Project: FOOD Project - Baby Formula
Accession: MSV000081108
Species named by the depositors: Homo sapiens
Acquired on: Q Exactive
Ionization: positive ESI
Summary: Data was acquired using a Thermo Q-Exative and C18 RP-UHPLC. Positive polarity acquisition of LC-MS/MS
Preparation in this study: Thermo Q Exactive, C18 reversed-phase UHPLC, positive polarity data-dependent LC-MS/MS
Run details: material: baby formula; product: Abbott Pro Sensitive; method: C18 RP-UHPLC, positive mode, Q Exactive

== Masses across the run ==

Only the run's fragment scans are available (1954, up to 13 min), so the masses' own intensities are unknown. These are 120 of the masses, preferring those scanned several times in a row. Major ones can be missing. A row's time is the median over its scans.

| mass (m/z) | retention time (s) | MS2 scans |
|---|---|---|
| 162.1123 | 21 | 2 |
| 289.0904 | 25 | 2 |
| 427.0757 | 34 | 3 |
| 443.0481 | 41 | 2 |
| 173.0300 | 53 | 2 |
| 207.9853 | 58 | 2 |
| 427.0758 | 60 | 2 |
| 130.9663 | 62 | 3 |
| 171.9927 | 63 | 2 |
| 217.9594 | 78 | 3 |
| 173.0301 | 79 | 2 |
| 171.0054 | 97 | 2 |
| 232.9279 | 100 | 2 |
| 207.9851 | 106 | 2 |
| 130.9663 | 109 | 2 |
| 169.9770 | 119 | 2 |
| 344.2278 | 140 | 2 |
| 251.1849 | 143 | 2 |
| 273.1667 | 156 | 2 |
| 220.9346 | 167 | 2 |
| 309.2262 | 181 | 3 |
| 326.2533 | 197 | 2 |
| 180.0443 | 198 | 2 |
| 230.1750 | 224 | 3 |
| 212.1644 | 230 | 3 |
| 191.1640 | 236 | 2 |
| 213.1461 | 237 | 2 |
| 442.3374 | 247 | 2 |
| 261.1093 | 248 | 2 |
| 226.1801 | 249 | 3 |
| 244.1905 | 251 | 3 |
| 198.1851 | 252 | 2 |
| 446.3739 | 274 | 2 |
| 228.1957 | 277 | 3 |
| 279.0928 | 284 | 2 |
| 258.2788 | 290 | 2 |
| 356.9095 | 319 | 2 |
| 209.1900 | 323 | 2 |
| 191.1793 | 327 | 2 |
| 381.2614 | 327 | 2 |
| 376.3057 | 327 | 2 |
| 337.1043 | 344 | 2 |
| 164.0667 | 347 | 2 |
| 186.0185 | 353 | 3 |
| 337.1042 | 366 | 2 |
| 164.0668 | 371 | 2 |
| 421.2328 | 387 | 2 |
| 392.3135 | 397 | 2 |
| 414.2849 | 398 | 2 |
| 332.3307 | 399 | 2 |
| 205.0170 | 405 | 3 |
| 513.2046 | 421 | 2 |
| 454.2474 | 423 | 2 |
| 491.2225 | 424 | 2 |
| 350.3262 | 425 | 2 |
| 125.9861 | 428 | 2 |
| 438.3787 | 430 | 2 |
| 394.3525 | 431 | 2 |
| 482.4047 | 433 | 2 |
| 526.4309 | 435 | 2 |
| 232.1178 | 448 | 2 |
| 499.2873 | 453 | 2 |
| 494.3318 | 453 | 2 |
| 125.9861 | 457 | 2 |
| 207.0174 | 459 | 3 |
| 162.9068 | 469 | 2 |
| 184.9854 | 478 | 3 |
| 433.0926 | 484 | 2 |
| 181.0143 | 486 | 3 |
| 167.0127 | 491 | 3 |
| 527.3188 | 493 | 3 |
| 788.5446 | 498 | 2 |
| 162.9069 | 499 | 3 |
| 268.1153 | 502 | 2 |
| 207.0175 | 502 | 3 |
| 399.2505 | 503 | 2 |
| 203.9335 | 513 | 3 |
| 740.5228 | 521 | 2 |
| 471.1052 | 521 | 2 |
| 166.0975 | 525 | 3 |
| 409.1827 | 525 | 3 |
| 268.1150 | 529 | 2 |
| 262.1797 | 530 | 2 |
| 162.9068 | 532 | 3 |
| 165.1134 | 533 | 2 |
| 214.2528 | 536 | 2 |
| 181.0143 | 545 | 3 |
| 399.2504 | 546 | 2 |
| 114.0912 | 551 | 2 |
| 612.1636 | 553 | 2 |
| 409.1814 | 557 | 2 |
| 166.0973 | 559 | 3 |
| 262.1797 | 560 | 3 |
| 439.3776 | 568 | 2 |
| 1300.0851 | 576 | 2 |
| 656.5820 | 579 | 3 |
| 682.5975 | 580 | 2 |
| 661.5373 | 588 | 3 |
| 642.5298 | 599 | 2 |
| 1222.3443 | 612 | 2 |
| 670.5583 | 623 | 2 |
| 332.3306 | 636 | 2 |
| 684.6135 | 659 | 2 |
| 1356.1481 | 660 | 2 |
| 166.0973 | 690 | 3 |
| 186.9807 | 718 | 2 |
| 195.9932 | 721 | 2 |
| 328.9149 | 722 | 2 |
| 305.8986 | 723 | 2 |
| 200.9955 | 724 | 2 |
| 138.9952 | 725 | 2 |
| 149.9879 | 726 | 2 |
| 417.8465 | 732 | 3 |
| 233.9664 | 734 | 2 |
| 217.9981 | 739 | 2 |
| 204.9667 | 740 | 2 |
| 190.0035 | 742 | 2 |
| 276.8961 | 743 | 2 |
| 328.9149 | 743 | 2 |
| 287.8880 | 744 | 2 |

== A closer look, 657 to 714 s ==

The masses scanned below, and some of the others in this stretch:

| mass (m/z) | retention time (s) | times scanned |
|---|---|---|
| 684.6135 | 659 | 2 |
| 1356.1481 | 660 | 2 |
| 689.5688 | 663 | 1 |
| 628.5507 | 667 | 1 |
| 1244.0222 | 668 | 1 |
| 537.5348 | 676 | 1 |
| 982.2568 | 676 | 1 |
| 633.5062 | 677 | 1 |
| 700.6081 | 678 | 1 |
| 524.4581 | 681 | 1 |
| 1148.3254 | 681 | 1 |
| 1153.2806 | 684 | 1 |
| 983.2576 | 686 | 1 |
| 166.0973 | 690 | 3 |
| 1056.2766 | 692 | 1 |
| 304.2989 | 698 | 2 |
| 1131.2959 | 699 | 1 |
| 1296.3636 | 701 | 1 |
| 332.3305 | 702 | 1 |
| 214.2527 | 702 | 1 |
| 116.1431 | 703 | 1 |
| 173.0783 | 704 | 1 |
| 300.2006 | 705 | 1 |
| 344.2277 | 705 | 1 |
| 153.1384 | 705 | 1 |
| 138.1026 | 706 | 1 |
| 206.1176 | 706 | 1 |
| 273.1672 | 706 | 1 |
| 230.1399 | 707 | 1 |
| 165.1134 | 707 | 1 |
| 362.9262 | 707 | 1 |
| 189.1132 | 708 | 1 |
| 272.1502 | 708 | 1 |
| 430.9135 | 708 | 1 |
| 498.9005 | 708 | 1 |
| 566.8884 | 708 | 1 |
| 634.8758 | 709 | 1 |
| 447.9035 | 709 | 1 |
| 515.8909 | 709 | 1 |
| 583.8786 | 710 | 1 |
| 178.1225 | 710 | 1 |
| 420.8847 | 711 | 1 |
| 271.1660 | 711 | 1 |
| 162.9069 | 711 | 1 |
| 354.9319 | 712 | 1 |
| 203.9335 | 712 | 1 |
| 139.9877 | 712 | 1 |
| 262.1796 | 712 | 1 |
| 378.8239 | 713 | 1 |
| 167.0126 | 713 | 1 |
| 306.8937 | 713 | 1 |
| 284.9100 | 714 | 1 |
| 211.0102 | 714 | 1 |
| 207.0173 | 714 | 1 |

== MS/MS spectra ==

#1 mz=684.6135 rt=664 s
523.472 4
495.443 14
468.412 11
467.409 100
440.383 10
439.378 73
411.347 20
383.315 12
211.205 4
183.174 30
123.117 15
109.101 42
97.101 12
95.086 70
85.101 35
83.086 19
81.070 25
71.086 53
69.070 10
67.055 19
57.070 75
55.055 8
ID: [M+NH4]+ of TG 38:0, C41H78O6 (rule-based lipid annotation). Only the total of carbons and double bonds is known.
Peak assignments:
523.472 C33H63O4+
467.409 C29H55O4+
439.378 C27H51O4+
411.347 C25H47O4+
383.315 C23H43O4+
211.205 C14H27O+
183.174 C12H23O+
123.117 C9H15+
109.101 C8H13+
97.101 C7H13+
95.086 C7H11+
85.101 C6H13+
83.086 C6H11+
81.070 C6H9+
71.086 C5H11+
69.070 C5H9+
67.055 C5H7+
57.070 C4H9+
55.055 C4H7+

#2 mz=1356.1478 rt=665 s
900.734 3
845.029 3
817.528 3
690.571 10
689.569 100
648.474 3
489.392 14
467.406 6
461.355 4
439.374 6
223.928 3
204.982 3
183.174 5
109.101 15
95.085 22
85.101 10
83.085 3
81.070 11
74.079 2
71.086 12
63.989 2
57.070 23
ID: Appears at about the same time as scan 1, and together they fit one molecule, C41H78O6, as [M+NH4]+ there and [2M+Na]+ here. The ion is then C82H156NaO12+.

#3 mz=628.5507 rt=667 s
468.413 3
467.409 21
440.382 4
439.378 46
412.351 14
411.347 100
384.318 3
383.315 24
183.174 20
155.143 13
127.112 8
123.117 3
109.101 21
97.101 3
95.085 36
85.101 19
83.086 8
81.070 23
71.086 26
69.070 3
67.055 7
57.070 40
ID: Level 3: TG 34:0 | C37H70O6 | [M+NH4]+.
Peak assignments:
467.409 C29H55O4+
439.378 C27H51O4+
411.347 C25H47O4+
383.315 C23H43O4+
183.174 C12H23O+
155.143 C10H19O+
127.112 C8H15O+
109.101 C8H13+
95.085 C7H11+
85.101 C6H13+
83.086 C6H11+
81.070 C6H9+
71.086 C5H11+
67.055 C5H7+
57.070 C4H9+

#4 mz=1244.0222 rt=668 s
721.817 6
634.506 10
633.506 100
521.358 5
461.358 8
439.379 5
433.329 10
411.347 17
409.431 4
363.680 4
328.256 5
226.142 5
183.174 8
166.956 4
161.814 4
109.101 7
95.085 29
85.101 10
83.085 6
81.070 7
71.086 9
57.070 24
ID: Elutes with scan 3, and together they fit one molecule, C37H70O6, as [M+NH4]+ there and [2M+Na]+ here. That would make the ion C74H140NaO12+.

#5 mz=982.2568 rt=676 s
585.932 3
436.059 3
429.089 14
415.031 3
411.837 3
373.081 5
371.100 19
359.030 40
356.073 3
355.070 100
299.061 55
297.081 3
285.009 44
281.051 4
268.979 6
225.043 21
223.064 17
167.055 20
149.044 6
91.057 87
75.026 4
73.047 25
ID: Likely siloxane background ion. (p = 0.95)

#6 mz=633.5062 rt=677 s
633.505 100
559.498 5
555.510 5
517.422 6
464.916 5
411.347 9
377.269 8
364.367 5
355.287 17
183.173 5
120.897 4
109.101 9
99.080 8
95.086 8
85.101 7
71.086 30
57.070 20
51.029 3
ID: Likely formula C37H70O6 ([M+Na]+, ion C37H70NaO6+). (p = 0.94). Likely class: Glycerolipids.
Peak assignments:
633.505 C37H70NaO6+ precursor
555.510 C36H68NaO2+ (loss of CH2O4)
517.422 C31H58NaO4+
411.347 C25H47O4+
109.101 C8H13+
99.080 C6H11O+
95.086 C7H11+
85.101 C6H13+
71.086 C5H11+
57.070 C4H9+

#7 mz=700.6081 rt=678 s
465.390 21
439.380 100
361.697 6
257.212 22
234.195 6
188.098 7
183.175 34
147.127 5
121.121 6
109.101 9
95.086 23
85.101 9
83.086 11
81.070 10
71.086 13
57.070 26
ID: Likely formula C41H78O7 ([M+NH4]+, ion C41H82NO7+). (p = 0.97). Likely class: Glycerolipids.
Peak assignments:
439.380 C27H51O4+
257.212 C15H29O3+
183.175 C12H23O+
109.101 C8H13+
95.086 C7H11+
85.101 C6H13+
83.086 C6H11+
81.070 C6H9+
71.086 C5H11+
57.070 C4H9+
Chance of each structure for C41H78O7 [M+NH4]+:
[2,2-bis(dodecanoyloxymethyl)-3-hydroxypropyl] dodecanoate, CCCCCCCCCCCC(=O)OCC(CO)(COC(=O)CCCCCCCCCCC)COC(=O)CCCCCCCCCCC, p=0.07
none of these, p=0.93

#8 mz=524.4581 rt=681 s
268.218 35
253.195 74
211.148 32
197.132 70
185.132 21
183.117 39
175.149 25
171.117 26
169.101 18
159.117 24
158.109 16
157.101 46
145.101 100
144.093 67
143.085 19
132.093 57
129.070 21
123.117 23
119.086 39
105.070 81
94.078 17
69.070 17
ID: By mass alone: 171.117 C13H15+, 169.101 C13H13+, 159.117 C12H15+, 157.101 C12H13+, 145.101 C11H13+, 143.085 C11H11+, 129.070 C10H9+, 123.117 C9H15+, 119.086 C9H11+, 105.070 C8H9+, 69.070 C5H9+. Tentative formulas, best first: C32H63NO2P+, score 0.10. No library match.

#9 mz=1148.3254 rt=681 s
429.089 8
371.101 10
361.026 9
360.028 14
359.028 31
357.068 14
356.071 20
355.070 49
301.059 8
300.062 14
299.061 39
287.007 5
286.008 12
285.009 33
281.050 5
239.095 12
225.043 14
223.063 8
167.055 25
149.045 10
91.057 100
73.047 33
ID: Likely siloxane background ion. (p = 0.95)

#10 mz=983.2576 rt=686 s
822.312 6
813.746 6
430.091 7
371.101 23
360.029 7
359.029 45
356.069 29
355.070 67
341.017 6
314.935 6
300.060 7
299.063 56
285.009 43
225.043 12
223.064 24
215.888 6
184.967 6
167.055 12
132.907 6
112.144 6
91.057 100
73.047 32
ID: Likely siloxane background ion. (p = 0.95)

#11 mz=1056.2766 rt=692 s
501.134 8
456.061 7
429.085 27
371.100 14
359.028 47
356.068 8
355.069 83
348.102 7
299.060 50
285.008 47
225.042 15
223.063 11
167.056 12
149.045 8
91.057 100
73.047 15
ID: Likely siloxane background ion. (p = 0.95)

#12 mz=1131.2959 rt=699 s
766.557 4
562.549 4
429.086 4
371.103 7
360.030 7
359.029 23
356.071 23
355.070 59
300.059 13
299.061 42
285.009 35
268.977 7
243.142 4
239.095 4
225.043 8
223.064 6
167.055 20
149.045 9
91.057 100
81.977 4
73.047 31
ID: Likely siloxane background ion. (p = 0.95)

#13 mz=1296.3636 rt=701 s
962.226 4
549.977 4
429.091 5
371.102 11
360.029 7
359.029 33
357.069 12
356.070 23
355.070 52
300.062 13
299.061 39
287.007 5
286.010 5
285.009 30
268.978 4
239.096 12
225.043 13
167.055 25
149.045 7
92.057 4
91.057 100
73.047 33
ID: Likely siloxane background ion. (p = 0.95)

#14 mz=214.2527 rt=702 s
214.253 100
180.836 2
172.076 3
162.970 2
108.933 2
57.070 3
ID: Ion formula C14H32N+; adduct and structure open.

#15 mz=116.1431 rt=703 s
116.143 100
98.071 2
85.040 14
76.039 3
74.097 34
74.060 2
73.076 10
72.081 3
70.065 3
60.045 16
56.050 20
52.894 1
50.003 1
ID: Likely formula C7H17N ([M+H]+, ion C7H18N+).

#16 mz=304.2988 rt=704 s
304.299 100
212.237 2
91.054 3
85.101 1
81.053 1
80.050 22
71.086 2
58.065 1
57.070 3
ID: [M]+ of C21H38N; a weak lead is Benzododecinium, CCCCCCCCCCCC[N+](C)(C)Cc1ccccc1 or something close to it. (p = 0.70).
Peak assignments:
304.299 C21H38N+ precursor
212.237 C14H30N+ (loss of C7H8)
91.054 C7H7+
80.050 C5H6N+
71.086 C5H11+
58.065 C3H8N+
57.070 C4H9+
Chance of each structure for C21H38N [M]+:
Benzododecinium, CCCCCCCCCCCC[N+](C)(C)Cc1ccccc1, p=0.39
Cetylpyridinium, CCCCCCCCCCCCCCCC[n+]1ccccc1, p=0.06
none of these, p=0.55

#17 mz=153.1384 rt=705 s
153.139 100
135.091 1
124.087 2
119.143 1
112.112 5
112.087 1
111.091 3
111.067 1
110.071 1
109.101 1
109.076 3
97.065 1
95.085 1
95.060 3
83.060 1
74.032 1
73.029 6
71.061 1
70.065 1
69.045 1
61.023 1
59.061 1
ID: Best ion formula, uncertain: C9H17N2+. (p = 0.75).
Peak assignments:
153.139 C9H17N2+ precursor
112.112 C7H14N+ (loss of C2H3N)
111.091 C6H11N2+ (loss of C3H6)
109.101 C8H13+ (loss of CH4N2)
109.076 C6H9N2+ (loss of C3H8)
95.085 C7H11+ (loss of C2H6N2)
95.060 C5H7N2+ (loss of C4H10)
83.060 C4H7N2+ (loss of C5H10)
71.061 C3H7N2+ (loss of C6H10)
70.065 C4H8N+ (loss of C5H9N)
69.045 C3H5N2+ (loss of C6H12)
59.061 C2H7N2+ (loss of C7H10)

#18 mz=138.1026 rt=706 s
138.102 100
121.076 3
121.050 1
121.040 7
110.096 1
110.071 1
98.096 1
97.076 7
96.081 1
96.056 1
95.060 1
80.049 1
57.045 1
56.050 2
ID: Ion formula C7H12N3+; adduct and structure open. (p = 1.00).
Peak assignments:
138.102 C7H12N3+ precursor
121.076 C7H9N2+ (loss of NH3)
110.071 C5H8N3+ (loss of C2H4)
98.096 C6H12N+ (loss of CN2)
97.076 C5H9N2+ (loss of C2H3N)
96.081 C6H10N+ (loss of CH2N2)
96.056 C4H6N3+ (loss of C3H6)
95.060 C5H7N2+ (loss of C2H5N)
80.049 C5H6N+ (loss of C2H6N2)
57.045 C2H5N2+ (loss of C5H7N)
56.050 C3H6N+ (loss of C4H6N2)

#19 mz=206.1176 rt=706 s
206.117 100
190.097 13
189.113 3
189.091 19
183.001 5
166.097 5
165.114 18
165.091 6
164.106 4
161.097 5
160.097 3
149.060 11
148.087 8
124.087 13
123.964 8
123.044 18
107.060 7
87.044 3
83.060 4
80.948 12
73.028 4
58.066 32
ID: Ion formula C12H16NO2+; adduct and structure open. A better scan would help confirm this.

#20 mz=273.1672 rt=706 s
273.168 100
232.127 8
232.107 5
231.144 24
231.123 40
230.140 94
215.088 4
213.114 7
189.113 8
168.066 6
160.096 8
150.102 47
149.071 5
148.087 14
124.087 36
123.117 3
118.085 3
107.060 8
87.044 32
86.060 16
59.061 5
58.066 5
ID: By mass alone: 150.102 C8H12N3+, 148.087 C8H10N3+, 124.087 C6H10N3+, 107.060 C6H7N2+, 86.060 C4H8NO+, 58.066 C3H8N+. Formula: undetermined. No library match.

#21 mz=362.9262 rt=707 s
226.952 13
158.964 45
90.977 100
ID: Likely salt cluster ion. (p = 0.94)

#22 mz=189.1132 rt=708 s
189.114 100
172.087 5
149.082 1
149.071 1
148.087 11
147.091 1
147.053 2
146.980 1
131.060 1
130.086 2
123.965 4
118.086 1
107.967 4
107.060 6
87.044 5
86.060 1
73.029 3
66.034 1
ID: Ion formula C10H13N4+; adduct and structure open. Possibly formed in the source.

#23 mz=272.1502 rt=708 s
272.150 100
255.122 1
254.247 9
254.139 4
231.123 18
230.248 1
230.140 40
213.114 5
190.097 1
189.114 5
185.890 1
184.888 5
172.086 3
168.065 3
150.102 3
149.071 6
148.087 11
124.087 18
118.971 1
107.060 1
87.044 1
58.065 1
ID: Losses from the precursor: H2O to 254.139, C2H2O to 230.140. Tentative formulas, best first: C14H18N5O+, score 0.90. Top candidate: [M+H]+ of C14H17N5O. Assuming C14H18N5O+: assigned ions: 254.139 C14H16N5+, 231.123 C12H15N4O+, 230.140 C12H16N5+, 213.114 C12H13N4+, 189.114 C10H13N4+, 172.086 C10H10N3+, 150.102 C8H12N3+, 149.071 C8H9N2O+, 148.087 C8H10N3+, 124.087 C6H10N3+. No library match.

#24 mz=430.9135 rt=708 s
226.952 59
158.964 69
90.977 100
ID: Likely salt cluster ion. (p = 0.84)

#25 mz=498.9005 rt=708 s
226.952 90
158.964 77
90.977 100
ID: Likely salt cluster ion. (p = 0.96)

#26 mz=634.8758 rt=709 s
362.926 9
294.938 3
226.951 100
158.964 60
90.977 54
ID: Likely salt cluster ion. (p = 0.80)

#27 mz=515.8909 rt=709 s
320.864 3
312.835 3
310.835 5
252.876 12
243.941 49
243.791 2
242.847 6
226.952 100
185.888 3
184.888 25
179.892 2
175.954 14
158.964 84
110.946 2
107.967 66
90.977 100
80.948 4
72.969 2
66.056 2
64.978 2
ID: Likely inorganic or metal-containing ion. (p = 0.80)

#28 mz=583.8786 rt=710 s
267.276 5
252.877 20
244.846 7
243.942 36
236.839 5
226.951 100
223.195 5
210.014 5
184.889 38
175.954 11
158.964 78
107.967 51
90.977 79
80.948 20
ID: Likely inorganic or metal-containing ion. (p = 0.80)

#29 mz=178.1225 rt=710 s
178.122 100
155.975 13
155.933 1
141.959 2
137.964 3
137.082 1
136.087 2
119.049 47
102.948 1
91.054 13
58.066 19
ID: Likely formula C11H16NO ([M]+, ion C11H16NO+). (p = 0.87).
Peak assignments:
178.122 C11H16NO+ precursor
119.049 C8H7O+ (loss of C3H9N)
91.054 C7H7+ (loss of C4H9NO)
58.066 C3H8N+
Chance of each structure for C11H16NO [M]+:
trimethyl(phenacyl)azanium, C[N+](C)(C)CC(=O)c1ccccc1, p=0.15
(2-formylphenyl)methyl-trimethylazanium, C[N+](C)(C)Cc1ccccc1C=O, p=0.13
(4-formylphenyl)methyl-trimethylazanium, C[N+](C)(C)Cc1ccc(C=O)cc1, p=0.04
none of these, p=0.68

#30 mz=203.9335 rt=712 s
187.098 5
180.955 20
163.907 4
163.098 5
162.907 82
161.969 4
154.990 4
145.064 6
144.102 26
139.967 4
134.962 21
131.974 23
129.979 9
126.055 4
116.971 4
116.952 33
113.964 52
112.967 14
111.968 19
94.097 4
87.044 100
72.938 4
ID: Formula: undetermined. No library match.

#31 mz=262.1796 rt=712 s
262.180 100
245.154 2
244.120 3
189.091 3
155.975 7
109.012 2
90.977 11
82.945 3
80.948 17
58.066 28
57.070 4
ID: Best ion formula, uncertain: C16H24NO2+. A better scan would help confirm this.

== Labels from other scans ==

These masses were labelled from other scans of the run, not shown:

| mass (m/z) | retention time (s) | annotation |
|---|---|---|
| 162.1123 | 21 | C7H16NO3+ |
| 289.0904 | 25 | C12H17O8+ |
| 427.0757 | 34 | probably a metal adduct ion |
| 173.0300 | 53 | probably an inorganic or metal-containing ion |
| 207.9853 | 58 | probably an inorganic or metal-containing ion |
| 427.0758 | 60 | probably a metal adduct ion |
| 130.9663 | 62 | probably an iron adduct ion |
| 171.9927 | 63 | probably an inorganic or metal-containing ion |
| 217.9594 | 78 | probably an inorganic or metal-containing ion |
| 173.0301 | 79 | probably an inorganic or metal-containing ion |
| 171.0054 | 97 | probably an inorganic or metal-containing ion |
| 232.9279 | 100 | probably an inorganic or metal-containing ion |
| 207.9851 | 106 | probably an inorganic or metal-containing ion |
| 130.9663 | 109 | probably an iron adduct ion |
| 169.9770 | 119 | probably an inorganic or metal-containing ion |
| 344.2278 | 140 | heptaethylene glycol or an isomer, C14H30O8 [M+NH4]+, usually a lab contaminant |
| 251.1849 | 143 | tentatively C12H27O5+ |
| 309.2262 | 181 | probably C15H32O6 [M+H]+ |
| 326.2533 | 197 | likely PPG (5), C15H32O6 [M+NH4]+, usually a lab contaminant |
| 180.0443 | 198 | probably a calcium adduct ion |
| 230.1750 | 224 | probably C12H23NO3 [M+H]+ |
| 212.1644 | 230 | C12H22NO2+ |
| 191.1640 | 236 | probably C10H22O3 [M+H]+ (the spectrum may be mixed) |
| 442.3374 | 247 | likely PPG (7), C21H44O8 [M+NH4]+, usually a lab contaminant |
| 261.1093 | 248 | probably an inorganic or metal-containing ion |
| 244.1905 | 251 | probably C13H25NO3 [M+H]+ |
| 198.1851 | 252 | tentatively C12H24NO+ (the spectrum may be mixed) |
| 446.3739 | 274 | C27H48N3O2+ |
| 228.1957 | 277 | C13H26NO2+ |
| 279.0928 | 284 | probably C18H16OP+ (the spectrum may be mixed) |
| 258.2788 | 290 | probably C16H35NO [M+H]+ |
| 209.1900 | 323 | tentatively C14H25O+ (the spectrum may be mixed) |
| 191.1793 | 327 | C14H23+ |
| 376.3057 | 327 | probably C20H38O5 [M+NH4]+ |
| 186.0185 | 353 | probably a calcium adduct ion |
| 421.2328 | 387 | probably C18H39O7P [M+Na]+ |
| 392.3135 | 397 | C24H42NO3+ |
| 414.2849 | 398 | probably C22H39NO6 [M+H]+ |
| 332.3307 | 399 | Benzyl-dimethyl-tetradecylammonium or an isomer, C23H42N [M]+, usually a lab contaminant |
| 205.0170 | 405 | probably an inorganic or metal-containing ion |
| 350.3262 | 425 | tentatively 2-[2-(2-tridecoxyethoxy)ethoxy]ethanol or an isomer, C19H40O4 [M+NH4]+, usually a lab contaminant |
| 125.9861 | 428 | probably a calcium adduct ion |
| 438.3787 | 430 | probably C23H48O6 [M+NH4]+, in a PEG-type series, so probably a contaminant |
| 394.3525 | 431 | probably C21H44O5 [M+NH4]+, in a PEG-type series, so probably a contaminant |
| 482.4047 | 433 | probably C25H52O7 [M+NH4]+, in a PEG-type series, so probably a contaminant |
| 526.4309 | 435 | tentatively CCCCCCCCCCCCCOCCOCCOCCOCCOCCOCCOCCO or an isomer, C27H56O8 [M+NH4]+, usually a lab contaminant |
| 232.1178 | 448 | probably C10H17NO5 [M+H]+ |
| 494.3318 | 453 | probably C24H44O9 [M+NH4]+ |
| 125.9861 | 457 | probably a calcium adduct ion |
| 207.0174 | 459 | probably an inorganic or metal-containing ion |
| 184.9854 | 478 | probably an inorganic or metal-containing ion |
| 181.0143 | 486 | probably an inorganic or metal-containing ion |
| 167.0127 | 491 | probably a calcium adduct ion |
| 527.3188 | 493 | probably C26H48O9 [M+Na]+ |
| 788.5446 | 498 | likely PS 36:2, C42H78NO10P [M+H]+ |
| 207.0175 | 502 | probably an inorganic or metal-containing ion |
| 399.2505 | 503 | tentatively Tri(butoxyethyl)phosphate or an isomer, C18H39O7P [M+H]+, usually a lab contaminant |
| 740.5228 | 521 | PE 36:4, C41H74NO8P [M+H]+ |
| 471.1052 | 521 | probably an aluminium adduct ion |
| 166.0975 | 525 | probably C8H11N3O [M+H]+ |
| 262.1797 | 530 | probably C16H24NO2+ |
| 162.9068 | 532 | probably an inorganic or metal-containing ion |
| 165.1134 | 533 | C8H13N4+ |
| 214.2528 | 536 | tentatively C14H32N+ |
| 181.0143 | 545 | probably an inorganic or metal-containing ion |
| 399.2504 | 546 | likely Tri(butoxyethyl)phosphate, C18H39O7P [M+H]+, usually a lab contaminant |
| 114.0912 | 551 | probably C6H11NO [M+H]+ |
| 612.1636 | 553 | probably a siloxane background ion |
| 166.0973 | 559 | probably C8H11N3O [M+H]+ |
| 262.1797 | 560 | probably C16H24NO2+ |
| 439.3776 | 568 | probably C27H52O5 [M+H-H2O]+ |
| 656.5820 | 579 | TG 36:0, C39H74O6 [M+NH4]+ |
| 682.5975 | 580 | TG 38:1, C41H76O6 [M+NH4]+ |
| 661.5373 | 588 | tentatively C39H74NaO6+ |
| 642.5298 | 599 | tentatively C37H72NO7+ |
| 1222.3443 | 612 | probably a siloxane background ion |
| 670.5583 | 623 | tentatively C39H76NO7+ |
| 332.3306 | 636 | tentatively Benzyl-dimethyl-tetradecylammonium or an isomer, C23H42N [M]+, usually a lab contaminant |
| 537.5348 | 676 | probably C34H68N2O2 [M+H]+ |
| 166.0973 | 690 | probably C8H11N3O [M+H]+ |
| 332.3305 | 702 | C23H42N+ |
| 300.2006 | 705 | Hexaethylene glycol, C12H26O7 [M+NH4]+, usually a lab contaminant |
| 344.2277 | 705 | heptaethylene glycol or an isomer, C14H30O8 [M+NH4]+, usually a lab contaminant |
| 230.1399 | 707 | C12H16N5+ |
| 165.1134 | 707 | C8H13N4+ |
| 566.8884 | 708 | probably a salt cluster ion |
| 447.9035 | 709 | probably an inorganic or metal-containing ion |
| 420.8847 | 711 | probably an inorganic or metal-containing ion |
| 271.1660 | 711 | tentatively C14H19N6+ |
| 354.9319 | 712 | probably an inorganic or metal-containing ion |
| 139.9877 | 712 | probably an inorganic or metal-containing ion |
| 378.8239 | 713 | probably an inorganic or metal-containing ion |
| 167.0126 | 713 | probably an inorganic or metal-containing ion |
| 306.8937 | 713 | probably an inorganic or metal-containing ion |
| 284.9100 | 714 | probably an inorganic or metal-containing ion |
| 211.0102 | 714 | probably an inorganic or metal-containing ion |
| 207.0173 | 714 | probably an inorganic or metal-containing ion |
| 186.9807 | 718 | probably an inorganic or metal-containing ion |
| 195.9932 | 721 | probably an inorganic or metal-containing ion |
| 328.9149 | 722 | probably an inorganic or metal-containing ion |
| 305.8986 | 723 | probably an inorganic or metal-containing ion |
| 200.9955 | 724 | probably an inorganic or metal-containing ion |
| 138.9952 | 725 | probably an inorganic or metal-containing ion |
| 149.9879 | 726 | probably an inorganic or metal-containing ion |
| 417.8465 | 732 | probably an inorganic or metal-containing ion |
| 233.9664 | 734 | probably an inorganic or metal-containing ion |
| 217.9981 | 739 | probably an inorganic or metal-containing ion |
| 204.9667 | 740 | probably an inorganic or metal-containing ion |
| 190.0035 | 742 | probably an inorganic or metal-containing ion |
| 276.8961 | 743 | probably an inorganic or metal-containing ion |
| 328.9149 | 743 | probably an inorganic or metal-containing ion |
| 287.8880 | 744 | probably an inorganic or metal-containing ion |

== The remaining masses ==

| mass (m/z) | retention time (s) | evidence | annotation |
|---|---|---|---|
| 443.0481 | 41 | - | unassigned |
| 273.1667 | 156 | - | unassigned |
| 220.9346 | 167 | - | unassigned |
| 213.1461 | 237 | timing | probably [M+Na]+ of the molecule that gives 191.1640 (C10H22O3) |
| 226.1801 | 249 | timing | probably [M+H-H2O]+ of the molecule that gives 244.1905 (C13H25NO3) |
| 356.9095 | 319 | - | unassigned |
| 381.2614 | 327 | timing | probably [M+Na]+ of the molecule that gives 376.3057 (C20H38O5) |
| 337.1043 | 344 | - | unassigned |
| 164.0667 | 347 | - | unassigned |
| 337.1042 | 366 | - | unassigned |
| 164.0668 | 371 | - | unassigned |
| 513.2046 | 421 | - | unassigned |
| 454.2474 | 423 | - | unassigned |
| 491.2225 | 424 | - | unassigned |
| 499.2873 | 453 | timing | probably [M+Na]+ of the molecule that gives 494.3318 (C24H44O9) |
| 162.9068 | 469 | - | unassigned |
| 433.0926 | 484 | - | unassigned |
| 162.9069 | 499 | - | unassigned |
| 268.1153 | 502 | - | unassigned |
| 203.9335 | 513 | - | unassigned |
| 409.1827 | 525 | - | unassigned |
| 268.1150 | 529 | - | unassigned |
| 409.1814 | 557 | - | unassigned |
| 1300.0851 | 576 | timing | probably [2M+Na]+ of the molecule that gives 656.5820 (TG 36:0) |
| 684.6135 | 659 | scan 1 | TG 38:0, C41H78O6 [M+NH4]+ |
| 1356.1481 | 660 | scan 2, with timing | probably [2M+Na]+ of the molecule that gives 684.6135 (TG 38:0) |
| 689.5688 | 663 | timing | probably [M+Na]+ of the molecule that gives 684.6135 (TG 38:0) |
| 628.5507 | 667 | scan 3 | TG 34:0, C37H70O6 [M+NH4]+ |
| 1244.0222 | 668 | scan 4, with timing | probably [2M+Na]+ of the molecule that gives 628.5507 (TG 34:0) |
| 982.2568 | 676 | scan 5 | probably a siloxane background ion |
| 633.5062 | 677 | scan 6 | probably C37H70O6 [M+Na]+ |
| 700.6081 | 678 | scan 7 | probably C41H78O7 [M+NH4]+ |
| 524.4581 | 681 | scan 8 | unassigned |
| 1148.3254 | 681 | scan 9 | probably a siloxane background ion |
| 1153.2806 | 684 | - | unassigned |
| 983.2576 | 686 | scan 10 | probably a siloxane background ion |
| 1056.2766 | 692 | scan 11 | probably a siloxane background ion |
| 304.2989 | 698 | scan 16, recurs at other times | tentatively Benzododecinium or an isomer, C21H38N [M]+, usually a lab contaminant (perhaps background, or a peak's tail) |
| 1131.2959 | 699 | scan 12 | probably a siloxane background ion |
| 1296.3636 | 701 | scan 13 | probably a siloxane background ion |
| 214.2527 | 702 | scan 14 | probably C14H32N+ |
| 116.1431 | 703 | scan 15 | probably C7H17N [M+H]+ |
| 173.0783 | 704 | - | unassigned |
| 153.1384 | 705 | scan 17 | tentatively C9H17N2+ |
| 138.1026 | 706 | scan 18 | C7H12N3+ |
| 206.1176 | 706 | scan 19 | probably C12H16NO2+ |
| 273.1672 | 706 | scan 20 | unassigned |
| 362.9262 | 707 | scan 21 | probably a salt cluster ion |
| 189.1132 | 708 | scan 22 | probably C10H13N4+ |
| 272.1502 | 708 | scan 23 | unassigned |
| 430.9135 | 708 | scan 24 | probably a salt cluster ion |
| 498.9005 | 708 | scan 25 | probably a salt cluster ion |
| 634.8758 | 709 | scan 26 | probably a salt cluster ion |
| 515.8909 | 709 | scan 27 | probably an inorganic or metal-containing ion |
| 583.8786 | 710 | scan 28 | probably an inorganic or metal-containing ion |
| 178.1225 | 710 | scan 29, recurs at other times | probably C11H16NO [M]+ (perhaps background, or a peak's tail) |
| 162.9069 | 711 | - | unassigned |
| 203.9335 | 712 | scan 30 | unassigned |
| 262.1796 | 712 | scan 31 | tentatively C16H24NO2+ |

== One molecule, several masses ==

- At 236 s, 2 masses probably come from one molecule, C10H22O3: 191.1640 [M+H]+ and 213.1461 [M+Na]+.
- At 251 s, 2 masses probably come from one molecule, C13H25NO3: 244.1905 [M+H]+ and 226.1801 [M+H-H2O]+.
- At 327 s, 2 masses probably come from one molecule, C20H38O5: 376.3057 [M+NH4]+ and 381.2614 [M+Na]+.
- At 453 s, 2 masses probably come from one molecule, C24H44O9: 494.3318 [M+NH4]+ and 499.2873 [M+Na]+.
- At 579 s, 2 masses probably come from one molecule, TG 36:0 (C39H74O6): 656.5820 [M+NH4]+ and 1300.0851 [2M+Na]+.
- At 659 s, 3 masses probably come from one molecule, TG 38:0 (C41H78O6): 684.6135 [M+NH4]+, 689.5688 [M+Na]+ and 1356.1481 [2M+Na]+.
- At 667 s, 2 masses probably come from one molecule, TG 34:0 (C37H70O6): 628.5507 [M+NH4]+ and 1244.0222 [2M+Na]+.